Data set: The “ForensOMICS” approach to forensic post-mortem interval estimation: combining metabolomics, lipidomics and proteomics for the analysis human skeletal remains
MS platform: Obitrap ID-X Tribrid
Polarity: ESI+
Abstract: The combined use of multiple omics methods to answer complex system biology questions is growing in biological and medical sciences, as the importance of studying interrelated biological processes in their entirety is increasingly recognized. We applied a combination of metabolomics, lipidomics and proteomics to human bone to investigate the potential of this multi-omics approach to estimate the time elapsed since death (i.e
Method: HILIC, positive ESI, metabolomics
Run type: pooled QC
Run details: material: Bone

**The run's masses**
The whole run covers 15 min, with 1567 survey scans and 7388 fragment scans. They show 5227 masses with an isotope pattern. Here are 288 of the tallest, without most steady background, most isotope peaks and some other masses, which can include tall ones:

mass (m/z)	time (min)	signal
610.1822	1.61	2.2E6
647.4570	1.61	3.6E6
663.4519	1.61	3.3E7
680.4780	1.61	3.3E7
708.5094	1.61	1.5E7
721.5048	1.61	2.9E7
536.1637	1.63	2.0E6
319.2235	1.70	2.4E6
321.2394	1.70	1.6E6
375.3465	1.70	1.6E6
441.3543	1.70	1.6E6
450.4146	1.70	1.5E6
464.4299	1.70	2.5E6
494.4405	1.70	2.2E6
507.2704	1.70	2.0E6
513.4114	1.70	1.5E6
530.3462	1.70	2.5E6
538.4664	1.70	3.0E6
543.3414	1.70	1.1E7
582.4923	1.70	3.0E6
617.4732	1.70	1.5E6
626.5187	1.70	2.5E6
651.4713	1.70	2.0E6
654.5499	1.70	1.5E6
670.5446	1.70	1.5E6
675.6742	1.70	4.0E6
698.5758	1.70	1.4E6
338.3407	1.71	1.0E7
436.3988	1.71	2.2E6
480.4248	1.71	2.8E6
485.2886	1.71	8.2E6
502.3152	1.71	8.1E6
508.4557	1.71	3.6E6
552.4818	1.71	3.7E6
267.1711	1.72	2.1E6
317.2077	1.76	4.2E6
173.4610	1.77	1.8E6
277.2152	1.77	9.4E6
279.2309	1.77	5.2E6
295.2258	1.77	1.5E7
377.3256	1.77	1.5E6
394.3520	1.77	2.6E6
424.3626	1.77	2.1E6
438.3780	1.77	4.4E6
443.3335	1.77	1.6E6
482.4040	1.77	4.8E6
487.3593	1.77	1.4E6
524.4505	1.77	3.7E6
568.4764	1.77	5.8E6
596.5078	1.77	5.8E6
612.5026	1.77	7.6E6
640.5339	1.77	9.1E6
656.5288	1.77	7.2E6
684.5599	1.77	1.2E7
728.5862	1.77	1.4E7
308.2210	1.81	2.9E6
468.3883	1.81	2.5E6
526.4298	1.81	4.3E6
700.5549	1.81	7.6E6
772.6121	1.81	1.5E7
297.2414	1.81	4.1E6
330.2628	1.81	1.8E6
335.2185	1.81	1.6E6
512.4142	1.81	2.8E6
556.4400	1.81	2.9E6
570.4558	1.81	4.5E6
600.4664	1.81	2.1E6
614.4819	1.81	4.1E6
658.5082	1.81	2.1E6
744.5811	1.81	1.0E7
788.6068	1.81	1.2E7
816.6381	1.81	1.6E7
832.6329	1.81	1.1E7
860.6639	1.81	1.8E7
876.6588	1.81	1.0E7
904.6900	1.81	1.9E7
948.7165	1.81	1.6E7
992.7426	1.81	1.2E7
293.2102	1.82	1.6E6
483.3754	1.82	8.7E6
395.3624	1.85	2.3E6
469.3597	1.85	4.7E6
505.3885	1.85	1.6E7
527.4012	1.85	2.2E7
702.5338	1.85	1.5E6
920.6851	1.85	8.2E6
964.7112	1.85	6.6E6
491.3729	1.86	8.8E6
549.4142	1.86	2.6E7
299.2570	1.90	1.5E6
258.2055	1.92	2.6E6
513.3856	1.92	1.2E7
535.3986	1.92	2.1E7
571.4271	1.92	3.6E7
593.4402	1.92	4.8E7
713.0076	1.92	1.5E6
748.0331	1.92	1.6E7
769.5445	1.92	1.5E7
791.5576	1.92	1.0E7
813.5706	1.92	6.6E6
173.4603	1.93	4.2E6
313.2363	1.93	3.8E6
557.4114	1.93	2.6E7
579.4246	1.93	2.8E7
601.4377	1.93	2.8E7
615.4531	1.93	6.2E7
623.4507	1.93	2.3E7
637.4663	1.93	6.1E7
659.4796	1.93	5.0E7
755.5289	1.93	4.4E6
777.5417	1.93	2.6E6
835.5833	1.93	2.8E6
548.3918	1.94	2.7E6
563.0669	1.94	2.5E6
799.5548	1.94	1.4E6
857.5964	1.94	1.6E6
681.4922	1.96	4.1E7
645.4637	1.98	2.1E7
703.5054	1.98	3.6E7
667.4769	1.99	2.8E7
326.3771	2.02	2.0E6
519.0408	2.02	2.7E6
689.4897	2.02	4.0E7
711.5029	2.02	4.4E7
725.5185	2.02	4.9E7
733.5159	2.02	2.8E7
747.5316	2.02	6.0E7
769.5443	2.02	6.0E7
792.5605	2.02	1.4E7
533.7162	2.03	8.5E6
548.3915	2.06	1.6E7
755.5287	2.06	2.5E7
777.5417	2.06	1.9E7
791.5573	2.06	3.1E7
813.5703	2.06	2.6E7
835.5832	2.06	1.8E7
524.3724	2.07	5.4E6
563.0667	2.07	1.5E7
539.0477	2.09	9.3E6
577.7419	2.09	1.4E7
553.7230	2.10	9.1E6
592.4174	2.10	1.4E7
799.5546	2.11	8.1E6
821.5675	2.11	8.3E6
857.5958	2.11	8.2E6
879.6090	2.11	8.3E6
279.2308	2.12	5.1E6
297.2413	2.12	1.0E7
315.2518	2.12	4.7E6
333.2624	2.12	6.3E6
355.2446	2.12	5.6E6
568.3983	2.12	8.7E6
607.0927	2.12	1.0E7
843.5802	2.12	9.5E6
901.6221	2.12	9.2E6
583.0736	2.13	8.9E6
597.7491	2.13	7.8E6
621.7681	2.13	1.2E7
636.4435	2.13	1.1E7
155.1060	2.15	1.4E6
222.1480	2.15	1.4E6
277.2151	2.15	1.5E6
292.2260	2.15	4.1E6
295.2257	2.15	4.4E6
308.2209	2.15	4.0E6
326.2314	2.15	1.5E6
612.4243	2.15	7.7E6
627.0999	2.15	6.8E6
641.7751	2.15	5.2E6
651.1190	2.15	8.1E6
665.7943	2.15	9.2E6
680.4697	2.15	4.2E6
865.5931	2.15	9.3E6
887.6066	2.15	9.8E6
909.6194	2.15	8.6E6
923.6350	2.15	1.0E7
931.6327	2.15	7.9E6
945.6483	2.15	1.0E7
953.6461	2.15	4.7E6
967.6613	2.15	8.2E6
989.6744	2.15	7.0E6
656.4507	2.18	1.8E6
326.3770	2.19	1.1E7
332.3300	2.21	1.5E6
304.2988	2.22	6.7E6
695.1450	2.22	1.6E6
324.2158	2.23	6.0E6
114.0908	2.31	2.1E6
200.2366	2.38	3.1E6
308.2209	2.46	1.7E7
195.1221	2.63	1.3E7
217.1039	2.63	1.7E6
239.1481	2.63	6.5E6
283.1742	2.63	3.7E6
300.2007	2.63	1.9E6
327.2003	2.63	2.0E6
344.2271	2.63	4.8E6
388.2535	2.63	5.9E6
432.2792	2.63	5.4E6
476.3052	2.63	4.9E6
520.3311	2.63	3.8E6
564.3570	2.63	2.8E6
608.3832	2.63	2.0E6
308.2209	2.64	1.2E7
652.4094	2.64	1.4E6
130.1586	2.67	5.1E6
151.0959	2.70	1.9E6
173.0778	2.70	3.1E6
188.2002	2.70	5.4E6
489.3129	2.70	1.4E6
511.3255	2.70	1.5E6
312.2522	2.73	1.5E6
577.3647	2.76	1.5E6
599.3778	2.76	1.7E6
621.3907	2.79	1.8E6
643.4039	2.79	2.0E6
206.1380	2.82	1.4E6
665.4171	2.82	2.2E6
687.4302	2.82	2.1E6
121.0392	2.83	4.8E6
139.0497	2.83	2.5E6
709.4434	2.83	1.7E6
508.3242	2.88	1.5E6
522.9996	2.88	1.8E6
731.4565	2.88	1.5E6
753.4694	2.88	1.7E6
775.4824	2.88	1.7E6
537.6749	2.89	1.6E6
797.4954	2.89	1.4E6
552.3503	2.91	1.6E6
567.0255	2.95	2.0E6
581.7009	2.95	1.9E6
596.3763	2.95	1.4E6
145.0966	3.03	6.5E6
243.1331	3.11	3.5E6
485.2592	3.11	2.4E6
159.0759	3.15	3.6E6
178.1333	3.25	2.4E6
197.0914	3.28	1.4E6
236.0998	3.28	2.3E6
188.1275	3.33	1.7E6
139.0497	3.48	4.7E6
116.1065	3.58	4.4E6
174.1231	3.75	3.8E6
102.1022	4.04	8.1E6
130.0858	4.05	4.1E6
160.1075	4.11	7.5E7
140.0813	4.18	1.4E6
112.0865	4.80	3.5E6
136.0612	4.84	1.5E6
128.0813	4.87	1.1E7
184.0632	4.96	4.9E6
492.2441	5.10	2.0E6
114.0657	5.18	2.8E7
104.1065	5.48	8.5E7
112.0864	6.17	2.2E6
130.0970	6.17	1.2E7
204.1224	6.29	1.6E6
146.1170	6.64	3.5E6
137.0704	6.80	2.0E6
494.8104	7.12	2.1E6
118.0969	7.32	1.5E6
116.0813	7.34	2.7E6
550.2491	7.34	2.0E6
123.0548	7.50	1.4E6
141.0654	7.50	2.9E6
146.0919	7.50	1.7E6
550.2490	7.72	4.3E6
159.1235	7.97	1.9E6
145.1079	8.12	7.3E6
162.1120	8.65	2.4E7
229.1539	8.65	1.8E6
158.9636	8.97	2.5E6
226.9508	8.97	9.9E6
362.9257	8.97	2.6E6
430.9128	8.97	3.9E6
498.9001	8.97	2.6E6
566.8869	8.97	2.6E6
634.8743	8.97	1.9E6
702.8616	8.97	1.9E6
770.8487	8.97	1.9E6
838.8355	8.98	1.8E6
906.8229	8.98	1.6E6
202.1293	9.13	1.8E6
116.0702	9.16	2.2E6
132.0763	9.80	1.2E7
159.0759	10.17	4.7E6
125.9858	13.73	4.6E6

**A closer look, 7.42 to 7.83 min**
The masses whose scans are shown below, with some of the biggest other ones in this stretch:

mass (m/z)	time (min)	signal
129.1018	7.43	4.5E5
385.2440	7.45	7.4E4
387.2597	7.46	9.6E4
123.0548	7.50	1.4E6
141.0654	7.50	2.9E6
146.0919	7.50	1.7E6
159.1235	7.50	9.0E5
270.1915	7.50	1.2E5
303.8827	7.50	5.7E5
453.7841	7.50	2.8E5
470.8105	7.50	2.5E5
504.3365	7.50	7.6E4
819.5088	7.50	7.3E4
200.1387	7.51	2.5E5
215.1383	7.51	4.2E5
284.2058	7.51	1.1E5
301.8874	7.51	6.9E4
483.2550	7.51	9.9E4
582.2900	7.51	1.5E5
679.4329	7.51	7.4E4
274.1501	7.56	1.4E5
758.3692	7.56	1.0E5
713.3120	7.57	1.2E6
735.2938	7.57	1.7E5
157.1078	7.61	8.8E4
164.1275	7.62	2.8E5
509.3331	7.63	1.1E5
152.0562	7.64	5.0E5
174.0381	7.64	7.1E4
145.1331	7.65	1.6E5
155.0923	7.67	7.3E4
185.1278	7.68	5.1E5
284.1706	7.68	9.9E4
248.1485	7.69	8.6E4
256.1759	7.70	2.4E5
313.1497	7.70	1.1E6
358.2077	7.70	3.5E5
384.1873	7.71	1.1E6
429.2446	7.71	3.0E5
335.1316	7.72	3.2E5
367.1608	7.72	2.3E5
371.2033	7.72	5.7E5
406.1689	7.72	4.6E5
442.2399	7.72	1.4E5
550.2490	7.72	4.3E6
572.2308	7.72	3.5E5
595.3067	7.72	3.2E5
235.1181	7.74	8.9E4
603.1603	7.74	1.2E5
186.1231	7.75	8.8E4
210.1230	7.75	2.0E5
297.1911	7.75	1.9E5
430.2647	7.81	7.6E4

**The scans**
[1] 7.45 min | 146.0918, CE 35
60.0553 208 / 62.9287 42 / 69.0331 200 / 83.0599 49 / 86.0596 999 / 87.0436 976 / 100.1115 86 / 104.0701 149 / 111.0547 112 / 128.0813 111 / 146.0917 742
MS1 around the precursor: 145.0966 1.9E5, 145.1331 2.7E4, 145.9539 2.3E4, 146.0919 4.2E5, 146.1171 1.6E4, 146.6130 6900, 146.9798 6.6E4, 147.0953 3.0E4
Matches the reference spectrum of 4-guanidinobutanoic acid. Formula C5H11N3O2, ion [M+H]+, structure NC(N)=NCCCC(=O)O.
Peaks:
  69.0331: C4H5O+ (loss of CH7N3O)
  83.0599: C4H7N2+ (loss of CH5NO2)
  86.0596: C4H8NO+ (loss of CH4N2O)
  87.0436: C4H7O2+ (loss of CH5N3)
  104.0701: C4H10NO2+ (loss of CH2N2)
  111.0547: C5H7N2O+ (loss of H2O + NH3)
  128.0813: C5H10N3O+ (loss of H2O)
  146.0917: C5H12N3O2+ (precursor)

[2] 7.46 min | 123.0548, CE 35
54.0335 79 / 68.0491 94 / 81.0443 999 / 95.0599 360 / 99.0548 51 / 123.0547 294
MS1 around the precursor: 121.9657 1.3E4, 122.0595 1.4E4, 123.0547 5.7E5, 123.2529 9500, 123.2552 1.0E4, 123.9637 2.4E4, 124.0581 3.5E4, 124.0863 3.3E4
Ion formula C6H7N2O+; adduct and structure open.
Peaks:
  54.0335: C3H4N+ (loss of C3H3NO)
  68.0491: C4H6N+ (loss of C2HNO)
  81.0443: C4H5N2+ (loss of C2H2O)
  95.0599: C5H7N2+ (loss of CO)
  123.0547: C6H7N2O+ (precursor)

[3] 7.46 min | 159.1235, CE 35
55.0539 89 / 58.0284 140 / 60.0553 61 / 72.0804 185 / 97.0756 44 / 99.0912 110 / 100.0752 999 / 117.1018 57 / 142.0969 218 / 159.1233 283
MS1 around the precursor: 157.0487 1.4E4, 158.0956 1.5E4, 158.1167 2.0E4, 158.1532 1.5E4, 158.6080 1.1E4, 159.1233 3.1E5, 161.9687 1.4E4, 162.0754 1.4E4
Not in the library, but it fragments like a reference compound (CCCCC(=O)NCCCCN=C(N)N) offset by -56.0626 = -C4H8. That gives C6H14N4O ([M+H]+). Treat the relationship as a lead only.
Peaks:
  58.0284: C2H4NO+
  72.0804: C4H10N+ (loss of C2H5N3O)
  97.0756: C5H9N2+ (loss of CH6N2O)
  99.0912: C5H11N2+ (loss of CH4N2O)
  100.0752: C5H10NO+ (loss of CH5N3)
  117.1018: C5H13N2O+ (loss of CH2N2)
  142.0969: C6H12N3O+ (loss of NH3)
  159.1233: C6H15N4O+ (precursor)

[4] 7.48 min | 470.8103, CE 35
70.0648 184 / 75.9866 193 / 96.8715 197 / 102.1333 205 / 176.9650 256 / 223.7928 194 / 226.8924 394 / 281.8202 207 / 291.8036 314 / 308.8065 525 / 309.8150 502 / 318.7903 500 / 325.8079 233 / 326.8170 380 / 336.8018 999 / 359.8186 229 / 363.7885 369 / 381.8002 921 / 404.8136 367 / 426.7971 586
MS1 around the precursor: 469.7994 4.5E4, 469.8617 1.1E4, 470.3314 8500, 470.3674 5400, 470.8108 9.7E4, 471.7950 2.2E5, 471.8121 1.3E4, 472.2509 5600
Reads as inorganic or metal-containing ion.

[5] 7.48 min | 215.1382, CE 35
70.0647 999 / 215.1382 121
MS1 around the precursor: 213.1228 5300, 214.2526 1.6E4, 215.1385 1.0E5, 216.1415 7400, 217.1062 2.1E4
Ion formula C10H19N2O3+; adduct and structure open.
Peaks:
  70.0647: C4H8N+
  215.1382: C10H19N2O3+ (precursor)

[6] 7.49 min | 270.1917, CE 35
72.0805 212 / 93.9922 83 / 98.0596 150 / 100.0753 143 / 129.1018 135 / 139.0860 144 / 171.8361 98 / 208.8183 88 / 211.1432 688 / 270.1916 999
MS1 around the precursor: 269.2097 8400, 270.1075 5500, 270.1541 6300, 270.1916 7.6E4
Ion formula probably C12H24N5O2+. This scan alone may not settle the call.
Structure candidates for C12H23N5O2 [M+H]+, most likely first:
  0.29 cyclo(L-Leu-Arg), CC(C)CC1NC(=O)C(CCCNC(=N)N)NC1=O
  0.71 other
Peaks:
  72.0805: C4H10N+
  93.9922: C4NO2+
  98.0596: C5H8NO+
  100.0753: C5H10NO+
  129.1018: C6H13N2O+
  139.0860: C7H11N2O+
  211.1432: C11H19N2O2+ (loss of CH5N3)
  270.1916: C12H24N5O2+ (precursor)

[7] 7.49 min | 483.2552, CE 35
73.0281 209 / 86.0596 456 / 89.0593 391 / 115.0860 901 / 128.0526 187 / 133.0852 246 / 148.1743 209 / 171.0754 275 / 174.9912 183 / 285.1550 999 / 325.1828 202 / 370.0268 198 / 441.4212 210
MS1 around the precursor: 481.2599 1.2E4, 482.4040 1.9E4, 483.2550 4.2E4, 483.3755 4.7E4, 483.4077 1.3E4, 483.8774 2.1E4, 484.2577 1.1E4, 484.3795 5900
Ion formula probably C23H40NaO9+. The call may need more than this one scan. Some main peaks are unassigned, so the spectrum may be mixed. The spectrum may be mixed.

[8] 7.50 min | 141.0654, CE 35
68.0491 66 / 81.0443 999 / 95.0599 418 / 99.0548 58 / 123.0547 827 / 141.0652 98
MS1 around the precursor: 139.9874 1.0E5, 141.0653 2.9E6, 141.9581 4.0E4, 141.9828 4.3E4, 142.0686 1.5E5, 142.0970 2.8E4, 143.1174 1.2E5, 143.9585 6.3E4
[M+H]+ of C6H8N2O2; best candidate, uncertain: imidazole propionate, O=C(O)CCc1c[nH]cn1. Likely class: Azoles.
Structure candidates for C6H8N2O2 [M+H]+, most likely first:
  0.53 imidazole propionate, O=C(O)CCc1c[nH]cn1
  0.05 2-(1,2-dihydropyrazin-2-yl)acetic acid, O=C(O)CC1C=NC=CN1
  0.42 other
Peaks:
  68.0491: C4H6N+ (loss of C2H3NO2)
  81.0443: C4H5N2+ (loss of C2H4O2)
  95.0599: C5H7N2+ (loss of CH2O2)
  99.0548: C4H7N2O+ (loss of C2H2O)
  123.0547: C6H7N2O+ (loss of H2O)
  141.0652: C6H9N2O2+ (precursor)

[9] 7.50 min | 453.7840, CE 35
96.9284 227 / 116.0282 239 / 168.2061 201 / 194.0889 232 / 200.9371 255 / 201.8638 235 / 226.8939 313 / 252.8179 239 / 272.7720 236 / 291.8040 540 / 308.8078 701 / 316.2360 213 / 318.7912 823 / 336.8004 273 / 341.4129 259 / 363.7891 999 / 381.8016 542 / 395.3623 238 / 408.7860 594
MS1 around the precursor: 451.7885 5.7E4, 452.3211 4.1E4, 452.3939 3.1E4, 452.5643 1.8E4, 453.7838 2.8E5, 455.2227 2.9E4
Reads as inorganic or metal-containing ion.

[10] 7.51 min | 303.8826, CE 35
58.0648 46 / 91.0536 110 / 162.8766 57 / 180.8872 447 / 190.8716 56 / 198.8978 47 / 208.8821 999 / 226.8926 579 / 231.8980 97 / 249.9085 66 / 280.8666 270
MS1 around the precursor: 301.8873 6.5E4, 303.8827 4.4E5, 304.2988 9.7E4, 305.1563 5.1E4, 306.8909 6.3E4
Reads as inorganic or metal-containing ion.

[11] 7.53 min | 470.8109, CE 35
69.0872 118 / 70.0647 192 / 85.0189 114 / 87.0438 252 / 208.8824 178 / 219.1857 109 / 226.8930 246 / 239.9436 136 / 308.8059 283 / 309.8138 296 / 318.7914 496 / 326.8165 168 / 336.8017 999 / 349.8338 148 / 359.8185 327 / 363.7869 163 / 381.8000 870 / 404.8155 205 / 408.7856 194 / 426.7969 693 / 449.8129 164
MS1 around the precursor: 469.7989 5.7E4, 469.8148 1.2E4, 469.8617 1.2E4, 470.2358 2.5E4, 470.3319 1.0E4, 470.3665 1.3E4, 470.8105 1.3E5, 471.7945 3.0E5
Reads as inorganic or metal-containing ion.

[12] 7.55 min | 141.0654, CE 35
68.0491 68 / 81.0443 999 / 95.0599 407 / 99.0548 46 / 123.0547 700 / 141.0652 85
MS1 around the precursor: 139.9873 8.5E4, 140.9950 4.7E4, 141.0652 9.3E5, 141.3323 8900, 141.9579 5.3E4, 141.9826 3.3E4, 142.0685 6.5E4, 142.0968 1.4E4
[M+H]+ of C6H8N2O2; best candidate, uncertain: imidazole propionate, O=C(O)CCc1c[nH]cn1.
Structure candidates for C6H8N2O2 [M+H]+, most likely first:
  0.53 imidazole propionate, O=C(O)CCc1c[nH]cn1
  0.05 2-(1,2-dihydropyrazin-2-yl)acetic acid, O=C(O)CC1C=NC=CN1
  0.42 other
Peaks:
  68.0491: C4H6N+ (loss of C2H3NO2)
  81.0443: C4H5N2+ (loss of C2H4O2)
  95.0599: C5H7N2+ (loss of CH2O2)
  99.0548: C4H7N2O+ (loss of C2H2O)
  123.0547: C6H7N2O+ (loss of H2O)
  141.0652: C6H9N2O2+ (precursor)

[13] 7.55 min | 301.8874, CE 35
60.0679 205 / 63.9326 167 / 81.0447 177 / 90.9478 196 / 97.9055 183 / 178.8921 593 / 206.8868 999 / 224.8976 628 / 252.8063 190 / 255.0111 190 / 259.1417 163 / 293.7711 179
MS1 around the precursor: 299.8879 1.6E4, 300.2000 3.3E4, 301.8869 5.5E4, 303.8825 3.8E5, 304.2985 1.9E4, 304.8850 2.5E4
Reads as inorganic or metal-containing ion.

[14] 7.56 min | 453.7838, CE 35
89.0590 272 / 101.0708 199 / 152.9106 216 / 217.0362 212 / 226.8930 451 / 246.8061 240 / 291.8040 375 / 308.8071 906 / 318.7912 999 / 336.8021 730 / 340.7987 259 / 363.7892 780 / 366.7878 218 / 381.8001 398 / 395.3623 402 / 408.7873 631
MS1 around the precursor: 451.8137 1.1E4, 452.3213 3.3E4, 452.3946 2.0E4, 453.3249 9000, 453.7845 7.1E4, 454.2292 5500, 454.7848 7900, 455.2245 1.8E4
Reads as inorganic or metal-containing ion.

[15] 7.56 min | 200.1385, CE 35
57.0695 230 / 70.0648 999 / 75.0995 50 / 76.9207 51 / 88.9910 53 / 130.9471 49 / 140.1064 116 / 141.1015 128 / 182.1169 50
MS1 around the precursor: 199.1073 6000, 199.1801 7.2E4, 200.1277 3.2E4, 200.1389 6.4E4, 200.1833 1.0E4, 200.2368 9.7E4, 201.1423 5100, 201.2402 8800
Likely formula C9H17N3O2 ([M+H]+, ion C9H18N3O2+). The spectrum may be mixed.
Peaks:
  57.0695: C4H9+
  70.0648: C4H8N+
  140.1064: C8H14NO+ (loss of CH4N2O)
  141.1015: C7H13N2O+ (loss of C2H5NO)

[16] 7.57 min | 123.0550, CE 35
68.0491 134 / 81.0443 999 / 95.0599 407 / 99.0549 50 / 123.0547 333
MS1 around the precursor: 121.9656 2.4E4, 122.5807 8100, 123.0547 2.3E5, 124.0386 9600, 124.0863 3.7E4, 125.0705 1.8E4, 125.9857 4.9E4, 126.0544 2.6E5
Appears at about the same time as scan 8, and the two masses fit one molecule, C6H8N2O2, as [M+H]+ there and [M+H-H2O]+ here. [M+H-H2O]+ of C6H8N2O2, probably imidazole propionate, O=C(O)CCc1c[nH]cn1.
Structure candidates for C6H8N2O2 [M+H-H2O]+, most likely first:
  0.81 imidazole propionate, O=C(O)CCc1c[nH]cn1
  0.19 other
Peaks:
  68.0491: C4H6N+ (loss of C2HNO)
  81.0443: C4H5N2+ (loss of C2H2O)
  95.0599: C5H7N2+ (loss of CO)
  123.0547: C6H7N2O+ (precursor)

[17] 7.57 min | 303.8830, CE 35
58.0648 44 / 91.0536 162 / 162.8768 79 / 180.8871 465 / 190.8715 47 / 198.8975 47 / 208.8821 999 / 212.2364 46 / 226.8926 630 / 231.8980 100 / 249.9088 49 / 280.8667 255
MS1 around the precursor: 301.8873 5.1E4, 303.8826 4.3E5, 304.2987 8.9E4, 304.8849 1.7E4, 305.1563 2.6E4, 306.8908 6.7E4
Reads as inorganic or metal-containing ion.

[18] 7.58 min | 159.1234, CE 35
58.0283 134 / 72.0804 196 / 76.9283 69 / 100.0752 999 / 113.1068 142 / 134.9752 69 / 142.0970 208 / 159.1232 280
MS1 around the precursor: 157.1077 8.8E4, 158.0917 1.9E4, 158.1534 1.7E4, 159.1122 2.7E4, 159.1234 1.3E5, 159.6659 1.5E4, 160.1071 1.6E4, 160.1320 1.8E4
Likely formula C6H14N4O ([M+H]+, ion C6H15N4O+). Likely class: Carboxylic acids and derivatives.
Structure candidates for C6H14N4O [M+H]+, most likely first:
  0.16 N-[4-(diaminomethylideneamino)butyl]formamide, N=C(N)NCCCCNC=O (in silico)
  0.03 N=COCCCCNC(=N)N (in silico)
  0.81 other
Peaks:
  58.0283: C2H4NO+
  72.0804: C4H10N+ (loss of C2H5N3O)
  100.0752: C5H10NO+ (loss of CH5N3)
  142.0970: C6H12N3O+ (loss of NH3)
  159.1232: C6H15N4O+ (precursor)

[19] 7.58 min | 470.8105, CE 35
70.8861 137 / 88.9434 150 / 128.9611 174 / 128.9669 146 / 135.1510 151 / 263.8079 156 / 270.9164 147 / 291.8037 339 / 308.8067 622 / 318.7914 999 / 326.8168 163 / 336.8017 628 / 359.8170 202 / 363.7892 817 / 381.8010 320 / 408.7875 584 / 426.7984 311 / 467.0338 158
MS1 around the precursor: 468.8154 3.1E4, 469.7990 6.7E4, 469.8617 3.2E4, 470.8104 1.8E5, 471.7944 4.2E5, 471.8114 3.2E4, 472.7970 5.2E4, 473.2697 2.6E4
Reads as inorganic or metal-containing ion.

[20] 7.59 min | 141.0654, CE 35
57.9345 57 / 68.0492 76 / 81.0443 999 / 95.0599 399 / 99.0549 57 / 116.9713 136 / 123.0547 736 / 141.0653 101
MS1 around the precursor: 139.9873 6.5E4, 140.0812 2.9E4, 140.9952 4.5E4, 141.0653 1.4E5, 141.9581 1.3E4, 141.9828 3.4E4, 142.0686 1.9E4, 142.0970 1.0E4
Appears at about the same time as scan 16, and the two masses fit one molecule, C6H8N2O2, as [M+H-H2O]+ there and [M+H]+ here. [M+H]+ of C6H8N2O2; best candidate, uncertain: imidazole propionate, O=C(O)CCc1c[nH]cn1. Likely class: Azoles.
Structure candidates for C6H8N2O2 [M+H]+, most likely first:
  0.52 imidazole propionate, O=C(O)CCc1c[nH]cn1
  0.05 2-(1,2-dihydropyrazin-2-yl)acetic acid, O=C(O)CC1C=NC=CN1
  0.43 other
Peaks:
  68.0492: C4H6N+ (loss of C2H3NO2)
  81.0443: C4H5N2+ (loss of C2H4O2)
  95.0599: C5H7N2+ (loss of CH2O2)
  99.0549: C4H7N2O+ (loss of C2H2O)
  123.0547: C6H7N2O+ (loss of H2O)
  141.0653: C6H9N2O2+ (precursor)

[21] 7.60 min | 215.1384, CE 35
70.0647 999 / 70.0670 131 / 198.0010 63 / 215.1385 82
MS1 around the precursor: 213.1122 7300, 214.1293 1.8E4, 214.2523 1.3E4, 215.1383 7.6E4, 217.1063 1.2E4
Likely formula C10H18N2O3 ([M+H]+, ion C10H19N2O3+).
Structure candidates for C10H18N2O3 [M+H]+, most likely first:
  0.14 H-Pro-Val-OH, CC(C)C(NC(=O)C1CCCN1)C(=O)O
  0.86 other
Peaks:
  70.0647: C4H8N+
  215.1385: C10H19N2O3+ (precursor)

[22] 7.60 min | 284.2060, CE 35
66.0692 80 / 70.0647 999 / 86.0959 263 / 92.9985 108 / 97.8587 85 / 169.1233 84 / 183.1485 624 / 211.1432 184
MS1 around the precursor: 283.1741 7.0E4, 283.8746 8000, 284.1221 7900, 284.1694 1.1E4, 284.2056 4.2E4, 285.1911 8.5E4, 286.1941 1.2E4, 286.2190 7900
Formula: undetermined. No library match.

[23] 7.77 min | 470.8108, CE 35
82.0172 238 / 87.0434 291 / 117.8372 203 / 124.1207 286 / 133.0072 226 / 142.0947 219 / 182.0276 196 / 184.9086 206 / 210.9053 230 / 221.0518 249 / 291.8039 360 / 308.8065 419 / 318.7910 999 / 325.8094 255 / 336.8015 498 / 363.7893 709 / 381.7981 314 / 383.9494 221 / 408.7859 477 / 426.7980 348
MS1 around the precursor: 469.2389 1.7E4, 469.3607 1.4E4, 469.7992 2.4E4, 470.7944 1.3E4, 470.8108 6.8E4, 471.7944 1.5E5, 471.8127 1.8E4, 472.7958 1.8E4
Reads as inorganic or metal-containing ion.

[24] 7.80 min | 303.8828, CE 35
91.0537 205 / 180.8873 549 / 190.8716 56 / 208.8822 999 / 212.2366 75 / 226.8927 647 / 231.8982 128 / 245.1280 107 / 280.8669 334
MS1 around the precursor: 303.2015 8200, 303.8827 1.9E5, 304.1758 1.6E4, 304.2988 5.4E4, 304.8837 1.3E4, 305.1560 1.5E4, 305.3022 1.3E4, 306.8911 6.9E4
Reads as inorganic or metal-containing ion.

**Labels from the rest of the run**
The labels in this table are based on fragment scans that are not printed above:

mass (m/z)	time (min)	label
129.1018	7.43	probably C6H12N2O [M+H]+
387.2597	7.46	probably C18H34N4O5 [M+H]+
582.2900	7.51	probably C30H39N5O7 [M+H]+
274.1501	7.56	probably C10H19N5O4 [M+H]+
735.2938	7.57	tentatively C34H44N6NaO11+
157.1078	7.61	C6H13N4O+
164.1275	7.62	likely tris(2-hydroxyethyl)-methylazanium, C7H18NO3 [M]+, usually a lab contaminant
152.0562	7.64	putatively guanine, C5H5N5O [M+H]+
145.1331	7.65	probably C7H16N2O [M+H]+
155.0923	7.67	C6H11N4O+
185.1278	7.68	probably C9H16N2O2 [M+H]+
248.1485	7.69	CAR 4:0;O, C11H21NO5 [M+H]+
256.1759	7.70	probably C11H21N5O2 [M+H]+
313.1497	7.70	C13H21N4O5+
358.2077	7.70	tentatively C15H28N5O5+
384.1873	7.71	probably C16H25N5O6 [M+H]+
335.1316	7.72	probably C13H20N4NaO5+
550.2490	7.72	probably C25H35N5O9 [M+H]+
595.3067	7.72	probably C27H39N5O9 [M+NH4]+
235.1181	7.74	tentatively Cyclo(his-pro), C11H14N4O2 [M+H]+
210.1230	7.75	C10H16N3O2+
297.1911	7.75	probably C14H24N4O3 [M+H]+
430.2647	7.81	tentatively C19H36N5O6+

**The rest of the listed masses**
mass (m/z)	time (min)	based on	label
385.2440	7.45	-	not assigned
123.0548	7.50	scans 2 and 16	likely imidazole propionate, C6H8N2O2 [M+H-H2O]+
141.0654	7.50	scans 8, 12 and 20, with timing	probably [M+H]+ of the molecule that gives 123.0548 (likely imidazole propionate)
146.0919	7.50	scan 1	putatively 4-guanidinobutanoic acid, C5H11N3O2 [M+H]+
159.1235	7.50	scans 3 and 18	probably C6H14N4O [M+H]+
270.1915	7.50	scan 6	tentatively C12H24N5O2+
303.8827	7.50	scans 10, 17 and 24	probably an inorganic or metal-containing ion
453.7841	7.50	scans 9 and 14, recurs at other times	probably an inorganic or metal-containing ion (perhaps background, or a peak's tail)
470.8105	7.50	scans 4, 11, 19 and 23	probably an inorganic or metal-containing ion
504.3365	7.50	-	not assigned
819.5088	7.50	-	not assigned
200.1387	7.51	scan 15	probably C9H17N3O2 [M+H]+ (the spectrum may be mixed)
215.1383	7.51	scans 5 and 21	probably C10H18N2O3 [M+H]+
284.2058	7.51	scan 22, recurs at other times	not assigned (perhaps background, or a peak's tail)
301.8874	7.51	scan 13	probably an inorganic or metal-containing ion
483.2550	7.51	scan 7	tentatively C23H40NaO9+ (the spectrum may be mixed)
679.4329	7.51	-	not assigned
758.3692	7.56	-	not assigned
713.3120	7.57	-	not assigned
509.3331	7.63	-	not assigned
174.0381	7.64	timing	probably [M+Na]+ of the molecule that gives 152.0562 (putatively guanine)
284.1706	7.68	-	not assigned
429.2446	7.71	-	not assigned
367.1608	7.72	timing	probably [M+H-NH3]+ of the molecule that gives 384.1873 (C16H25N5O6)
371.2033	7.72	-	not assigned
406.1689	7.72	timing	probably [M+Na]+ of the molecule that gives 384.1873 (C16H25N5O6)
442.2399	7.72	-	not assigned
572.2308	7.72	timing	probably [M+Na]+ of the molecule that gives 550.2490 (C25H35N5O9)
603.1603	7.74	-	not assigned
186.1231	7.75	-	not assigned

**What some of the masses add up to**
- At 7.50 min, 2 masses probably come from one molecule, likely imidazole propionate (C6H8N2O2): 123.0548 [M+H-H2O]+ and 141.0654 [M+H]+.
- At 7.64 min, 2 masses probably come from one molecule, putatively guanine (C5H5N5O): 152.0562 [M+H]+ and 174.0381 [M+Na]+.
- At 7.71 min, 3 masses probably come from one molecule, C16H25N5O6: 384.1873 [M+H]+, 406.1689 [M+Na]+ and 367.1608 [M+H-NH3]+.
- At 7.72 min, 2 masses probably come from one molecule, C25H35N5O9: 550.2490 [M+H]+ and 572.2308 [M+Na]+.